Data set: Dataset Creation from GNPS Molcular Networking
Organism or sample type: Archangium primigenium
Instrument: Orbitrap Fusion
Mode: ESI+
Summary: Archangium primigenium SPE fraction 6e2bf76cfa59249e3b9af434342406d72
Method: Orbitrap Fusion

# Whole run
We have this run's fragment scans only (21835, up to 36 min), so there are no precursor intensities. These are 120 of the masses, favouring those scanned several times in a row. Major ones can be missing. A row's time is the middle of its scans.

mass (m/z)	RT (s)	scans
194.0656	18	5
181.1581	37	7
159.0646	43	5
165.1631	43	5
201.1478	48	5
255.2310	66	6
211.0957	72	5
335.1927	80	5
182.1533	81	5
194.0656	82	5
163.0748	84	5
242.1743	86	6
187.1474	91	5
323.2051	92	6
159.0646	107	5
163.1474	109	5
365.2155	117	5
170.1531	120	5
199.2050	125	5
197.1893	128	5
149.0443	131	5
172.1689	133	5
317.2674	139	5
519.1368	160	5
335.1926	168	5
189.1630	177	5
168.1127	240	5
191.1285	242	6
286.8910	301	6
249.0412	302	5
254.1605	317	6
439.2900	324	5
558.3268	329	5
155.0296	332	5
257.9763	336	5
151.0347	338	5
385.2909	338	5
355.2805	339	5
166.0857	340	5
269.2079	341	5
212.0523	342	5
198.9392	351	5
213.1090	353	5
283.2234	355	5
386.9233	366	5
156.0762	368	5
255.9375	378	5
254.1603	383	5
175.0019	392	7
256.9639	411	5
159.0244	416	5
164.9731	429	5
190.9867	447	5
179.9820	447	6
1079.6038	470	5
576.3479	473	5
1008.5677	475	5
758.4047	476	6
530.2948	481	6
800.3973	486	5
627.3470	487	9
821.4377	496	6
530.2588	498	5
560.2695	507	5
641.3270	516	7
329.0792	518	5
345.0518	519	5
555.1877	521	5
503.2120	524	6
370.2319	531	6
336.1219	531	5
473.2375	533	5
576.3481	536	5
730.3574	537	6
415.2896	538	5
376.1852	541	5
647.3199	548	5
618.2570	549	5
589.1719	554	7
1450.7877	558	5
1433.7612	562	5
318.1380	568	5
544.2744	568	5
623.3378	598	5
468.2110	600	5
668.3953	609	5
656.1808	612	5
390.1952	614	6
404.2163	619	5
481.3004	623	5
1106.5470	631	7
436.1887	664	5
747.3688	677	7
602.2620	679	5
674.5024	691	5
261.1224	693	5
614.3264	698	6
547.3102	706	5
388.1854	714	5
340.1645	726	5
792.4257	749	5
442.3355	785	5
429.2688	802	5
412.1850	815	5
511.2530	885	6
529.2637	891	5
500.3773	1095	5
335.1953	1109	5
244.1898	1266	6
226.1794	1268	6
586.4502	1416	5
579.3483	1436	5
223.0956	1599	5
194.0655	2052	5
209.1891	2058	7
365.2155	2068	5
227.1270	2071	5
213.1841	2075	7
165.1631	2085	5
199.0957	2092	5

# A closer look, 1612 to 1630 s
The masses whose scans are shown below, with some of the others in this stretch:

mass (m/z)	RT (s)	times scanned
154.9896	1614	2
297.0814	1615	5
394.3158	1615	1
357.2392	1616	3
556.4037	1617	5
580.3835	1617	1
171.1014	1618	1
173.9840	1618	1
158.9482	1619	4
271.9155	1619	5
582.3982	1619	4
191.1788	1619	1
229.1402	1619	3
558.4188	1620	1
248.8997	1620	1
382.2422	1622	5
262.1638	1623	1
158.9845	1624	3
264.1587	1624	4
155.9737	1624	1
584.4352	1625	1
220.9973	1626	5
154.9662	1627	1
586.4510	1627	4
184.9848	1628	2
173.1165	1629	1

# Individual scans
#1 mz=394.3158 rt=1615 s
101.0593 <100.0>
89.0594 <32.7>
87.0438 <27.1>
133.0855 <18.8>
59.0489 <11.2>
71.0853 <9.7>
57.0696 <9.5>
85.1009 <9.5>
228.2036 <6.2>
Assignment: By mass alone: 133.0855 C6H13O3+, 101.0593 C5H9O2+, 89.0594 C4H9O2+, 87.0438 C4H7O2+, 85.1009 C6H13+, 71.0853 C5H11+, 59.0489 C3H7O+, 57.0696 C4H9+. Commonly read as 133.0855 (polyethylene glycol unit), 89.0594 (polyethylene glycol unit), though other structures fit. Tentative formulas, best first: C20H44NO6+, score 0.32.

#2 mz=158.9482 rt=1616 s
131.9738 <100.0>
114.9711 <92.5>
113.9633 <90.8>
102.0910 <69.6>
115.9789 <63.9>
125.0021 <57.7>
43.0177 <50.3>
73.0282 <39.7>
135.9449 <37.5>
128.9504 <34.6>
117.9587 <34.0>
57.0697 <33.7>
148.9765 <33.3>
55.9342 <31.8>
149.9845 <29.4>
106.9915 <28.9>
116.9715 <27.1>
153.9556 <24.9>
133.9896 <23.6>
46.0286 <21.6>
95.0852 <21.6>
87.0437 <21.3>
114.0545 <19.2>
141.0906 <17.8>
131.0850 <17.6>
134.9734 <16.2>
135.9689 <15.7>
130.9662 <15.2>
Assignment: Reads as iron adduct ion (FeC2H3N2O3+). Confidence 0.97.

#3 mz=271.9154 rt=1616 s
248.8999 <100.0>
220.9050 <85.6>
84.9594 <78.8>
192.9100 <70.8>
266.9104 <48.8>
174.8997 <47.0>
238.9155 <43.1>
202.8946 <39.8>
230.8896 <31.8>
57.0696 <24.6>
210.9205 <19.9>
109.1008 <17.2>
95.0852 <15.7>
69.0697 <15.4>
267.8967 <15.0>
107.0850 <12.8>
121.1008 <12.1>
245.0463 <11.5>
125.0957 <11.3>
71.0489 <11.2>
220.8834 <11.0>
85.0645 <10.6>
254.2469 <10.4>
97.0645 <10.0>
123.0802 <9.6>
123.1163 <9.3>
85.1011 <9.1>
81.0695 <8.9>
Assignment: By mass alone: 71.0489 C4H7O+, 69.0697 C5H9+, 57.0696 C4H9+.

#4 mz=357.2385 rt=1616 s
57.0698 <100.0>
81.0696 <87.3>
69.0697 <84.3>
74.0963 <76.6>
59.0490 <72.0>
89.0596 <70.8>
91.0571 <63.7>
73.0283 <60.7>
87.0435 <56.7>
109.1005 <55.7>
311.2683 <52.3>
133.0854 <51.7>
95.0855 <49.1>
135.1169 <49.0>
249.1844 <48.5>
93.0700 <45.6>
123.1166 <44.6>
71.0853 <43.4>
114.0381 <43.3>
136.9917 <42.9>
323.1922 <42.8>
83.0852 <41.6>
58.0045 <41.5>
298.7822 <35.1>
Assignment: Tentative composition C18H38KO4+. Another ion of the same compound would help confirm this. Confidence 0.52.
Assigned peaks: 135.1169 = C10H15+ | 123.1166 = C9H15+ | 109.1005 = C8H13+ | 95.0855 = C7H11+ | 93.0700 = C7H9+ | 87.0435 = C4H7O2+ | 83.0852 = C6H11+ | 81.0696 = C6H9+ | 73.0283 = C3H5O2+ | 71.0853 = C5H11+ | 69.0697 = C5H9+ | 59.0490 = C3H7O+ | 57.0698 = C4H9+

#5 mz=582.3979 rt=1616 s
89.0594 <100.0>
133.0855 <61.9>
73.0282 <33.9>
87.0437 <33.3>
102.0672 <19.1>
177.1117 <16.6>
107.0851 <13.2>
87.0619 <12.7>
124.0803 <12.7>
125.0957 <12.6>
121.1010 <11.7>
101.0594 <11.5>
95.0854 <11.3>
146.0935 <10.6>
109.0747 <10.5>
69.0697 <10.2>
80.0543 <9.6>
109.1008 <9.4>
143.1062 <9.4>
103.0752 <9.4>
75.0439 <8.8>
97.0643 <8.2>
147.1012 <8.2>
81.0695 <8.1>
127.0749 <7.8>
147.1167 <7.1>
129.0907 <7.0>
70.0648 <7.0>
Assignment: Tentative formulas, best first: C32H56NO8+, score 0.76. Under C32H56NO8+: assigned ions: 147.1167 C11H15+, 147.1012 C7H15O3+, 143.1062 C8H15O2+, 129.0907 C7H13O2+, 127.0749 C7H11O2+, 125.0957 C8H13O+, 121.1010 C9H13+, 109.1008 C8H13+, 107.0851 C8H11+, 103.0752 C5H11O2+, 101.0594 C5H9O2+, 97.0643 C6H9O+, 95.0854 C7H11+, 87.0437 C4H7O2+, 81.0695 C6H9+, 75.0439 C3H7O2+, 73.0282 C3H5O2+, 69.0697 C5H9+.

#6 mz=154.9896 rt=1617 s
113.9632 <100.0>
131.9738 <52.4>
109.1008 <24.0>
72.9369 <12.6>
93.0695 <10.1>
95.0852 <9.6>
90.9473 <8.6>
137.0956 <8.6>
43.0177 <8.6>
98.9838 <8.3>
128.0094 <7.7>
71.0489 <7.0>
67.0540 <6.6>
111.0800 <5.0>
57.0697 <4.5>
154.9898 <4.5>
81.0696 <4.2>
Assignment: Reads as iron adduct ion (FeC4H7N2O+). Confidence 0.92.

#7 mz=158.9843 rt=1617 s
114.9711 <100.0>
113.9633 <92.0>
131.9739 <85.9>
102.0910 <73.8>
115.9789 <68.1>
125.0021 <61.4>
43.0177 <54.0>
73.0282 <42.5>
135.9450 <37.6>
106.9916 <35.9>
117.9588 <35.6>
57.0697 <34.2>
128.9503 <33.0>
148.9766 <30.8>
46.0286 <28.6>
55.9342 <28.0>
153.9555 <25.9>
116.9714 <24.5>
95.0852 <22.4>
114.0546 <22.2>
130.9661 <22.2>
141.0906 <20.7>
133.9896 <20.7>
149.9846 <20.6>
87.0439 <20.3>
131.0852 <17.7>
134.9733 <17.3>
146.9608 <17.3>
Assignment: Reads as iron adduct ion (FeC3H7N2O2+). Confidence 0.97.

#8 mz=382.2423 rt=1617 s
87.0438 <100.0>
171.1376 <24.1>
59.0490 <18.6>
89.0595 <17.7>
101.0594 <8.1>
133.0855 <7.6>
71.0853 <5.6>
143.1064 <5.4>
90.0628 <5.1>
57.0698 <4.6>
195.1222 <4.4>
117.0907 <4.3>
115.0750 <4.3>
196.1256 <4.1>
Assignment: Tentative formulas, best first: C17H36NO8+, score 0.77. The first would be C17H32O8 as [M+NH4]+. Under C17H36NO8+: peaks explained: 195.1222 C8H19O5+, 171.1376 C10H19O2+, 143.1064 C8H15O2+, 133.0855 C6H13O3+, 117.0907 C6H13O2+, 115.0750 C6H11O2+, 101.0594 C5H9O2+, 89.0595 C4H9O2+, 87.0438 C4H7O2+, 71.0853 C5H11+, 59.0490 C3H7O+, 57.0698 C4H9+.

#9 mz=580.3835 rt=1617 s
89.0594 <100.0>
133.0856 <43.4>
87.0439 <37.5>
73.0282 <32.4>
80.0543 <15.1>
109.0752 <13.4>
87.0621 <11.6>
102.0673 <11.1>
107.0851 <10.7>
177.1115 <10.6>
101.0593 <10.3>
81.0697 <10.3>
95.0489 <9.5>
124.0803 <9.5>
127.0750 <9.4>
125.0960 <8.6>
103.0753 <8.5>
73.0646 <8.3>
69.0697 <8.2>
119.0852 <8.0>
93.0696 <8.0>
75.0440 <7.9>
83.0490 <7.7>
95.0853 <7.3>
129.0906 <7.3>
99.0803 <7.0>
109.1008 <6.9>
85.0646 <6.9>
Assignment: By mass alone: 133.0856 C6H13O3+, 129.0906 C7H13O2+, 127.0750 C7H11O2+, 125.0960 C8H13O+, 119.0852 C9H11+, 109.1008 C8H13+, 109.0752 C6H9N2+, 107.0851 C8H11+, 103.0753 C5H11O2+, 101.0593 C5H9O2+, 99.0803 C6H11O+, 95.0853 C7H11+, 95.0489 C6H7O+, 93.0696 C7H9+, 89.0594 C4H9O2+, 87.0439 C4H7O2+, 85.0646 C5H9O+, 83.0490 C5H7O+, 81.0697 C6H9+, 75.0440 C3H7O2+, 73.0646 C4H9O+, 73.0282 C3H5O2+, 69.0697 C5H9+. Commonly read as 133.0856 (polyethylene glycol unit), 89.0594 (polyethylene glycol unit), though other structures fit. Tentative formulas, best first: C32H54NO8+, score 0.14.

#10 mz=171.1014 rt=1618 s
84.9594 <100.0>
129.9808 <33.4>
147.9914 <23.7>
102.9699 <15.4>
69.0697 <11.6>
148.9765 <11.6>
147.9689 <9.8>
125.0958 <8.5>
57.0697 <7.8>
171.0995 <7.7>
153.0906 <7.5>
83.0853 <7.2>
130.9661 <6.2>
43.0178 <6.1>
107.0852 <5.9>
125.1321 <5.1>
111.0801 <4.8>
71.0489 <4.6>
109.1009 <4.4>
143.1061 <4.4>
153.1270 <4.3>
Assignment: Tentative composition C9H15O3+. The call may need more than this one scan. Much of the strong signal is not assigned to this ion.

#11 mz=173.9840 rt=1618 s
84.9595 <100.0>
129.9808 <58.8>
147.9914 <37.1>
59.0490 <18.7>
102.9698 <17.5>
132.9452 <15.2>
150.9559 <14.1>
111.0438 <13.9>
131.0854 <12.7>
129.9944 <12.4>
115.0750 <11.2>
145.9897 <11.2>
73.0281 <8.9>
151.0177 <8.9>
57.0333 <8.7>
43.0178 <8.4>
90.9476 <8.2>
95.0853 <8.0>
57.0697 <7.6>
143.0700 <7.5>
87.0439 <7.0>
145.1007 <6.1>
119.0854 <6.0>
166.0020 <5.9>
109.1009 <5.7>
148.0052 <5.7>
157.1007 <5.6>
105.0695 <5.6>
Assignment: Precursor loses CO to 145.9897, CO2 to 129.9944. By mass alone: 43.0178 C2H3O+.

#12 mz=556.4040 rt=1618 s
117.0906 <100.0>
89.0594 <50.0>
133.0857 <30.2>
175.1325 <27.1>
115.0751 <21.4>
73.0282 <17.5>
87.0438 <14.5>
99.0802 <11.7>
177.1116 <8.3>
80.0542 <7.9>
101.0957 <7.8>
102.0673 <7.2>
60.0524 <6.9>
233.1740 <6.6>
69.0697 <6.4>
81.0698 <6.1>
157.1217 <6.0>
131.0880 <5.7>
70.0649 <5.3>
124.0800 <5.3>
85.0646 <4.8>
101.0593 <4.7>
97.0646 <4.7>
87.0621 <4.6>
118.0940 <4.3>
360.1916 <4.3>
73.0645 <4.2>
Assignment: By mass alone: 157.1217 C9H17O2+, 133.0857 C6H13O3+, 117.0906 C6H13O2+, 115.0751 C6H11O2+, 101.0957 C6H13O+, 99.0802 C6H11O+, 89.0594 C4H9O2+, 87.0438 C4H7O2+, 81.0698 C6H9+, 73.0282 C3H5O2+, 70.0649 C4H8N+, 69.0697 C5H9+. Commonly read as 133.0857 (polyethylene glycol unit), 89.0594 (polyethylene glycol unit), though other structures fit. Tentative formulas, best first: C27H58NO10+, score 0.46.

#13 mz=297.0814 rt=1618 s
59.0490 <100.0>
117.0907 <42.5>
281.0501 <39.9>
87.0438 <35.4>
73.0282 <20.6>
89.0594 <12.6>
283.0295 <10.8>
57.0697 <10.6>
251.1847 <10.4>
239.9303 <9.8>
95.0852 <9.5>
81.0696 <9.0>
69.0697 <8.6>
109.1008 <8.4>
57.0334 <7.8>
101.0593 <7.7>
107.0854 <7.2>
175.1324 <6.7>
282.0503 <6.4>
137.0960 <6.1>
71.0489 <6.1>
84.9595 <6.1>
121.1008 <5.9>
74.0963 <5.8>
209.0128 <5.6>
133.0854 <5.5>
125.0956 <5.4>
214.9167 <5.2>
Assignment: By mass alone: 133.0854 C6H13O3+, 101.0593 C5H9O2+, 95.0852 C7H11+, 89.0594 C4H9O2+, 87.0438 C4H7O2+, 81.0696 C6H9+, 74.0963 C4H12N+, 73.0282 C3H5O2+, 71.0489 C4H7O+, 69.0697 C5H9+, 59.0490 C3H7O+, 57.0697 C4H9+, 57.0334 C3H5O+.

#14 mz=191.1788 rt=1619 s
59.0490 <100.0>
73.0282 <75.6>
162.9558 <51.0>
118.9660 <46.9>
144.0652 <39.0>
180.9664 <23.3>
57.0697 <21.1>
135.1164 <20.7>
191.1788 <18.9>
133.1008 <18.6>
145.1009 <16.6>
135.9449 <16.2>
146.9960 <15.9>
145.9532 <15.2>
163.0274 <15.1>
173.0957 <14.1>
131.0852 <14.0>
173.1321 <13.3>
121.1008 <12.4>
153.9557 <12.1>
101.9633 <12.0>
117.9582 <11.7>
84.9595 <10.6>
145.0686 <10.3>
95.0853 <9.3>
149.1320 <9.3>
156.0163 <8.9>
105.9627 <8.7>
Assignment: Tentative composition C14H23+. The call may need more than this one scan. Much of the strong signal is not assigned to this ion.

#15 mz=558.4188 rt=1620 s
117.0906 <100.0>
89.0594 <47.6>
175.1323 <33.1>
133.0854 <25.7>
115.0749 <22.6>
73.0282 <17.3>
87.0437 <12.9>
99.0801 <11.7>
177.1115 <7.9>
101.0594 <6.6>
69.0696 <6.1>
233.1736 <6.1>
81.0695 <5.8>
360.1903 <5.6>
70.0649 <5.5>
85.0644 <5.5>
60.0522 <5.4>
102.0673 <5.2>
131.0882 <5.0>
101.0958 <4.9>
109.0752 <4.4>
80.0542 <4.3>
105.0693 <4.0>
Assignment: Ion C27H60NO10+, likely [M+NH4]+ of C27H56O10; structure open. Confidence 0.94.
Assigned peaks: 233.1736 = C12H25O4+ | 177.1115 = C8H17O4+ | 175.1323 = C9H19O3+ | 133.0854 = C6H13O3+ | 117.0906 = C6H13O2+ | 115.0749 = C6H11O2+ | 105.0693 = C8H9+ | 101.0958 = C6H13O+ | 101.0594 = C5H9O2+ | 99.0801 = C6H11O+ | 89.0594 = C4H9O2+ | 87.0437 = C4H7O2+ | 85.0644 = C5H9O+ | 81.0695 = C6H9+ | 73.0282 = C3H5O2+ | 69.0696 = C5H9+

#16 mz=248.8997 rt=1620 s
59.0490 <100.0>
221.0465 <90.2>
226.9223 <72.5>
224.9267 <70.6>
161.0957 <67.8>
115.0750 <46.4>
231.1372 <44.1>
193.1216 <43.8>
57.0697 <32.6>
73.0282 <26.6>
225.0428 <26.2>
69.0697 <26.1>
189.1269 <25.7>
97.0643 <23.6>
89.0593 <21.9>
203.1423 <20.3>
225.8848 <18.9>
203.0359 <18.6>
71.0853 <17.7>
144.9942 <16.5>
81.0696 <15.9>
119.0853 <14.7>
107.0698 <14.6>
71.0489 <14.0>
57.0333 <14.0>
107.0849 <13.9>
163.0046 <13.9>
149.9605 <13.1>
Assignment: No annotation.

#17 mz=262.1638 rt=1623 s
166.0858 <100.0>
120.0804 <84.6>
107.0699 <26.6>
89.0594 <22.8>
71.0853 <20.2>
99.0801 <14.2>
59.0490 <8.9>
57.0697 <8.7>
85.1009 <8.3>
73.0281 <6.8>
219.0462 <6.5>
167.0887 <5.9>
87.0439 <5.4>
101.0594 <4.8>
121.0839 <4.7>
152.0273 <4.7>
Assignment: Tentative composition C12H24NO5+. Confidence 0.80.
Assigned peaks: 166.0858 = C9H12NO2+ | 120.0804 = C8H10N+ | 107.0699 = C4H11O3+ | 101.0594 = C5H9O2+ | 99.0801 = C6H11O+ | 89.0594 = C4H9O2+ | 87.0439 = C4H7O2+ | 85.1009 = C6H13+ | 73.0281 = C3H5O2+ | 71.0853 = C5H11+ | 59.0490 = C3H7O+ | 57.0697 = C4H9+

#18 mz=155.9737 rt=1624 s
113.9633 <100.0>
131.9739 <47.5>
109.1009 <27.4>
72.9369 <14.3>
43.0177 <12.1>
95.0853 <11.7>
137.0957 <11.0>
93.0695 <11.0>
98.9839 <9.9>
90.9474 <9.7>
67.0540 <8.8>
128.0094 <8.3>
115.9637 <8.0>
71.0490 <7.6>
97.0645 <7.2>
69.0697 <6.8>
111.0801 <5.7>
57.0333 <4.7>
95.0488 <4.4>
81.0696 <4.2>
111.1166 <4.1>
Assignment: Reads as iron adduct ion (FeC4H6NO2+). Confidence 0.97.

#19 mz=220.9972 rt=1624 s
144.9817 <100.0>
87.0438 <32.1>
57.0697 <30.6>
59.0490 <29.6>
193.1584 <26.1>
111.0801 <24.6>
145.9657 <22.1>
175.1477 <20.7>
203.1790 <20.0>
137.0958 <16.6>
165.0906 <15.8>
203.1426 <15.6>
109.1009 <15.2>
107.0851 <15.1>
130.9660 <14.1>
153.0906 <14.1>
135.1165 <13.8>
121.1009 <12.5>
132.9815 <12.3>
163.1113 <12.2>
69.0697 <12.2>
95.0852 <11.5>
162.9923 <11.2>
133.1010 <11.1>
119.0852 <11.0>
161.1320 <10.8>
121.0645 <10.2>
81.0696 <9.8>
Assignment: Precursor loses C2H5NO2 to 145.9657.

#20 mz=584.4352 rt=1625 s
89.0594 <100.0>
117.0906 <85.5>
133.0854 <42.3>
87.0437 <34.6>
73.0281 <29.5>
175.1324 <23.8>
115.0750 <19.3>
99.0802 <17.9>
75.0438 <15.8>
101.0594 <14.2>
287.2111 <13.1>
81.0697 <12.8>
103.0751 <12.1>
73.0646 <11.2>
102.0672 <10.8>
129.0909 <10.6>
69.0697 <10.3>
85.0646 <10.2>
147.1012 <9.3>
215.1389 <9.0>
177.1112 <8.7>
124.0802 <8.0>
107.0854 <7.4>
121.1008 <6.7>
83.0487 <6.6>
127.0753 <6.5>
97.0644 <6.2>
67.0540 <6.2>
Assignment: Tentative composition C29H62NO10+. Confidence 0.57.
Ranked candidates for C29H58O10 [M+NH4]+: CCCCCCCCCCCCCOCCOCCOCCOCCOCCOCCOCCOCC(=O)O 29% | something else 71%
Assigned peaks: 177.1112 = C8H17O4+ | 175.1324 = C9H19O3+ | 147.1012 = C7H15O3+ | 133.0854 = C6H13O3+ | 129.0909 = C7H13O2+ | 127.0753 = C7H11O2+ | 121.1008 = C9H13+ | 117.0906 = C6H13O2+ | 115.0750 = C6H11O2+ | 107.0854 = C8H11+ | 103.0751 = C5H11O2+ | 101.0594 = C5H9O2+ | 99.0802 = C6H11O+ | 97.0644 = C6H9O+ | 89.0594 = C4H9O2+ | 87.0437 = C4H7O2+ | 85.0646 = C5H9O+ | 83.0487 = C5H7O+ | 81.0697 = C6H9+ | 75.0438 = C3H7O2+ | 73.0646 = C4H9O+ | 73.0281 = C3H5O2+ | 69.0697 = C5H9+ | 67.0540 = C5H7+

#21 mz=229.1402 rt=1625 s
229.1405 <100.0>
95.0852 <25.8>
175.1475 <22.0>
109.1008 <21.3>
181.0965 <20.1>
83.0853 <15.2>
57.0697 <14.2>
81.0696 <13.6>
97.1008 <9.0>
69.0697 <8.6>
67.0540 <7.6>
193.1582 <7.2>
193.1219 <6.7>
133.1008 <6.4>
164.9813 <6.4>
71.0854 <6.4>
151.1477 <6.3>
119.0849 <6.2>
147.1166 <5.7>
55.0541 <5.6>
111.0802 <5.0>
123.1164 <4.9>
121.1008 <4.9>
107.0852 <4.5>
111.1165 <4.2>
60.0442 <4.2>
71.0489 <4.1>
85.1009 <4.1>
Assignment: Ion C10H22NaO4+, likely [M+Na]+ of C10H22O4; structure open. Another ion of the same compound would help confirm this. Confidence 0.90.
Assigned peaks: 229.1405 = C10H22NaO4+ precursor | 133.1008 = C10H13+ | 123.1164 = C9H15+ | 121.1008 = C9H13+ | 119.0849 = C9H11+ | 111.1165 = C8H15+ | 111.0802 = C7H11O+ | 109.1008 = C8H13+ | 107.0852 = C8H11+ | 97.1008 = C7H13+ | 95.0852 = C7H11+ | 85.1009 = C6H13+ | 83.0853 = C6H11+ | 81.0696 = C6H9+ | 71.0854 = C5H11+ | 71.0489 = C4H7O+ | 69.0697 = C5H9+ | 67.0540 = C5H7+ | 57.0697 = C4H9+ | 55.0541 = C4H7+

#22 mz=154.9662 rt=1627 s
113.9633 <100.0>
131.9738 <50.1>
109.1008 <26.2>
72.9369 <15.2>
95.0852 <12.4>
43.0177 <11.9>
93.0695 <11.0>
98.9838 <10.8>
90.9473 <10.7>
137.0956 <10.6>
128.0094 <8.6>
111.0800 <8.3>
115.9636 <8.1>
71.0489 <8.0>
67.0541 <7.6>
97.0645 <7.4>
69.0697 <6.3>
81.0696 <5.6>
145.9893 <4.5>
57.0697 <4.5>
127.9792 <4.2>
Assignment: Reads as iron adduct ion (FeC4H5NO2+). Confidence 0.97.

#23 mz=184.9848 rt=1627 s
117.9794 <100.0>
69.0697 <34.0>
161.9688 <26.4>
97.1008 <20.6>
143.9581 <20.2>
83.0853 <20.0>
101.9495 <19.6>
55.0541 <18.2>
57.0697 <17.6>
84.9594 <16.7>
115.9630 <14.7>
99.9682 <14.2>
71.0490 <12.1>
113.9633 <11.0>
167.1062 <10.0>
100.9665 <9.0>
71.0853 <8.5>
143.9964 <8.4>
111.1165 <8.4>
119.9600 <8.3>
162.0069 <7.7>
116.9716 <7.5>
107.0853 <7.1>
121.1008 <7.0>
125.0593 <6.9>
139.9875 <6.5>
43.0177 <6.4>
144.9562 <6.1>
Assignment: Likely inorganic or metal-containing ion. A better scan would help confirm this. Confidence 0.78.

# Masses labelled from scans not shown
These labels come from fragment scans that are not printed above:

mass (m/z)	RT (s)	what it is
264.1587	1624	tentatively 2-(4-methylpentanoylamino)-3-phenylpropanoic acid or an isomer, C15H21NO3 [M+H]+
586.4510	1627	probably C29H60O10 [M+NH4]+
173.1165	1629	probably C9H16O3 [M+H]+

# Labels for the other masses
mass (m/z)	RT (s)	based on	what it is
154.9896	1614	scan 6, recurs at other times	probably an iron adduct ion (perhaps background, or a peak's tail)
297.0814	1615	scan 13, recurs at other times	unknown (perhaps background, or a peak's tail)
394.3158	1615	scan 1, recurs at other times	unknown (perhaps background, or a peak's tail)
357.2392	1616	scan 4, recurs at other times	tentatively C18H38KO4+ (perhaps background, or a peak's tail)
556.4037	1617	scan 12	unknown
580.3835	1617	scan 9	unknown
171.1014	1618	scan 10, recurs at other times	tentatively C9H15O3+ (the spectrum may be mixed) (perhaps background, or a peak's tail)
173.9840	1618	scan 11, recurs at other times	unknown (perhaps background, or a peak's tail)
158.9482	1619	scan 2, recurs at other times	probably an iron adduct ion (perhaps background, or a peak's tail)
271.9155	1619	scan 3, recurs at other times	unknown (perhaps background, or a peak's tail)
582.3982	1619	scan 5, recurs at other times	unknown (perhaps background, or a peak's tail)
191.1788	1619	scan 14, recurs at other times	tentatively C14H23+ (the spectrum may be mixed) (perhaps background, or a peak's tail)
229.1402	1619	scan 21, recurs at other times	probably C10H22O4 [M+Na]+ (perhaps background, or a peak's tail)
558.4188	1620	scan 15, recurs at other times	probably C27H56O10 [M+NH4]+ (perhaps background, or a peak's tail)
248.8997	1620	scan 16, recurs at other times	unknown (perhaps background, or a peak's tail)
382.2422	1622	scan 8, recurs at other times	unknown (perhaps background, or a peak's tail)
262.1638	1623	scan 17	tentatively C12H24NO5+
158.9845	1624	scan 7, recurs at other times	probably an iron adduct ion (perhaps background, or a peak's tail)
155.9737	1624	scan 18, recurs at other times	probably an iron adduct ion (perhaps background, or a peak's tail)
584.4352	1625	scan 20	tentatively C29H62NO10+
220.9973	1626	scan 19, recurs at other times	unknown (perhaps background, or a peak's tail)
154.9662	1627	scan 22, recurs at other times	probably an iron adduct ion (perhaps background, or a peak's tail)
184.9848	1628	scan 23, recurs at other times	probably an inorganic or metal-containing ion (perhaps background, or a peak's tail)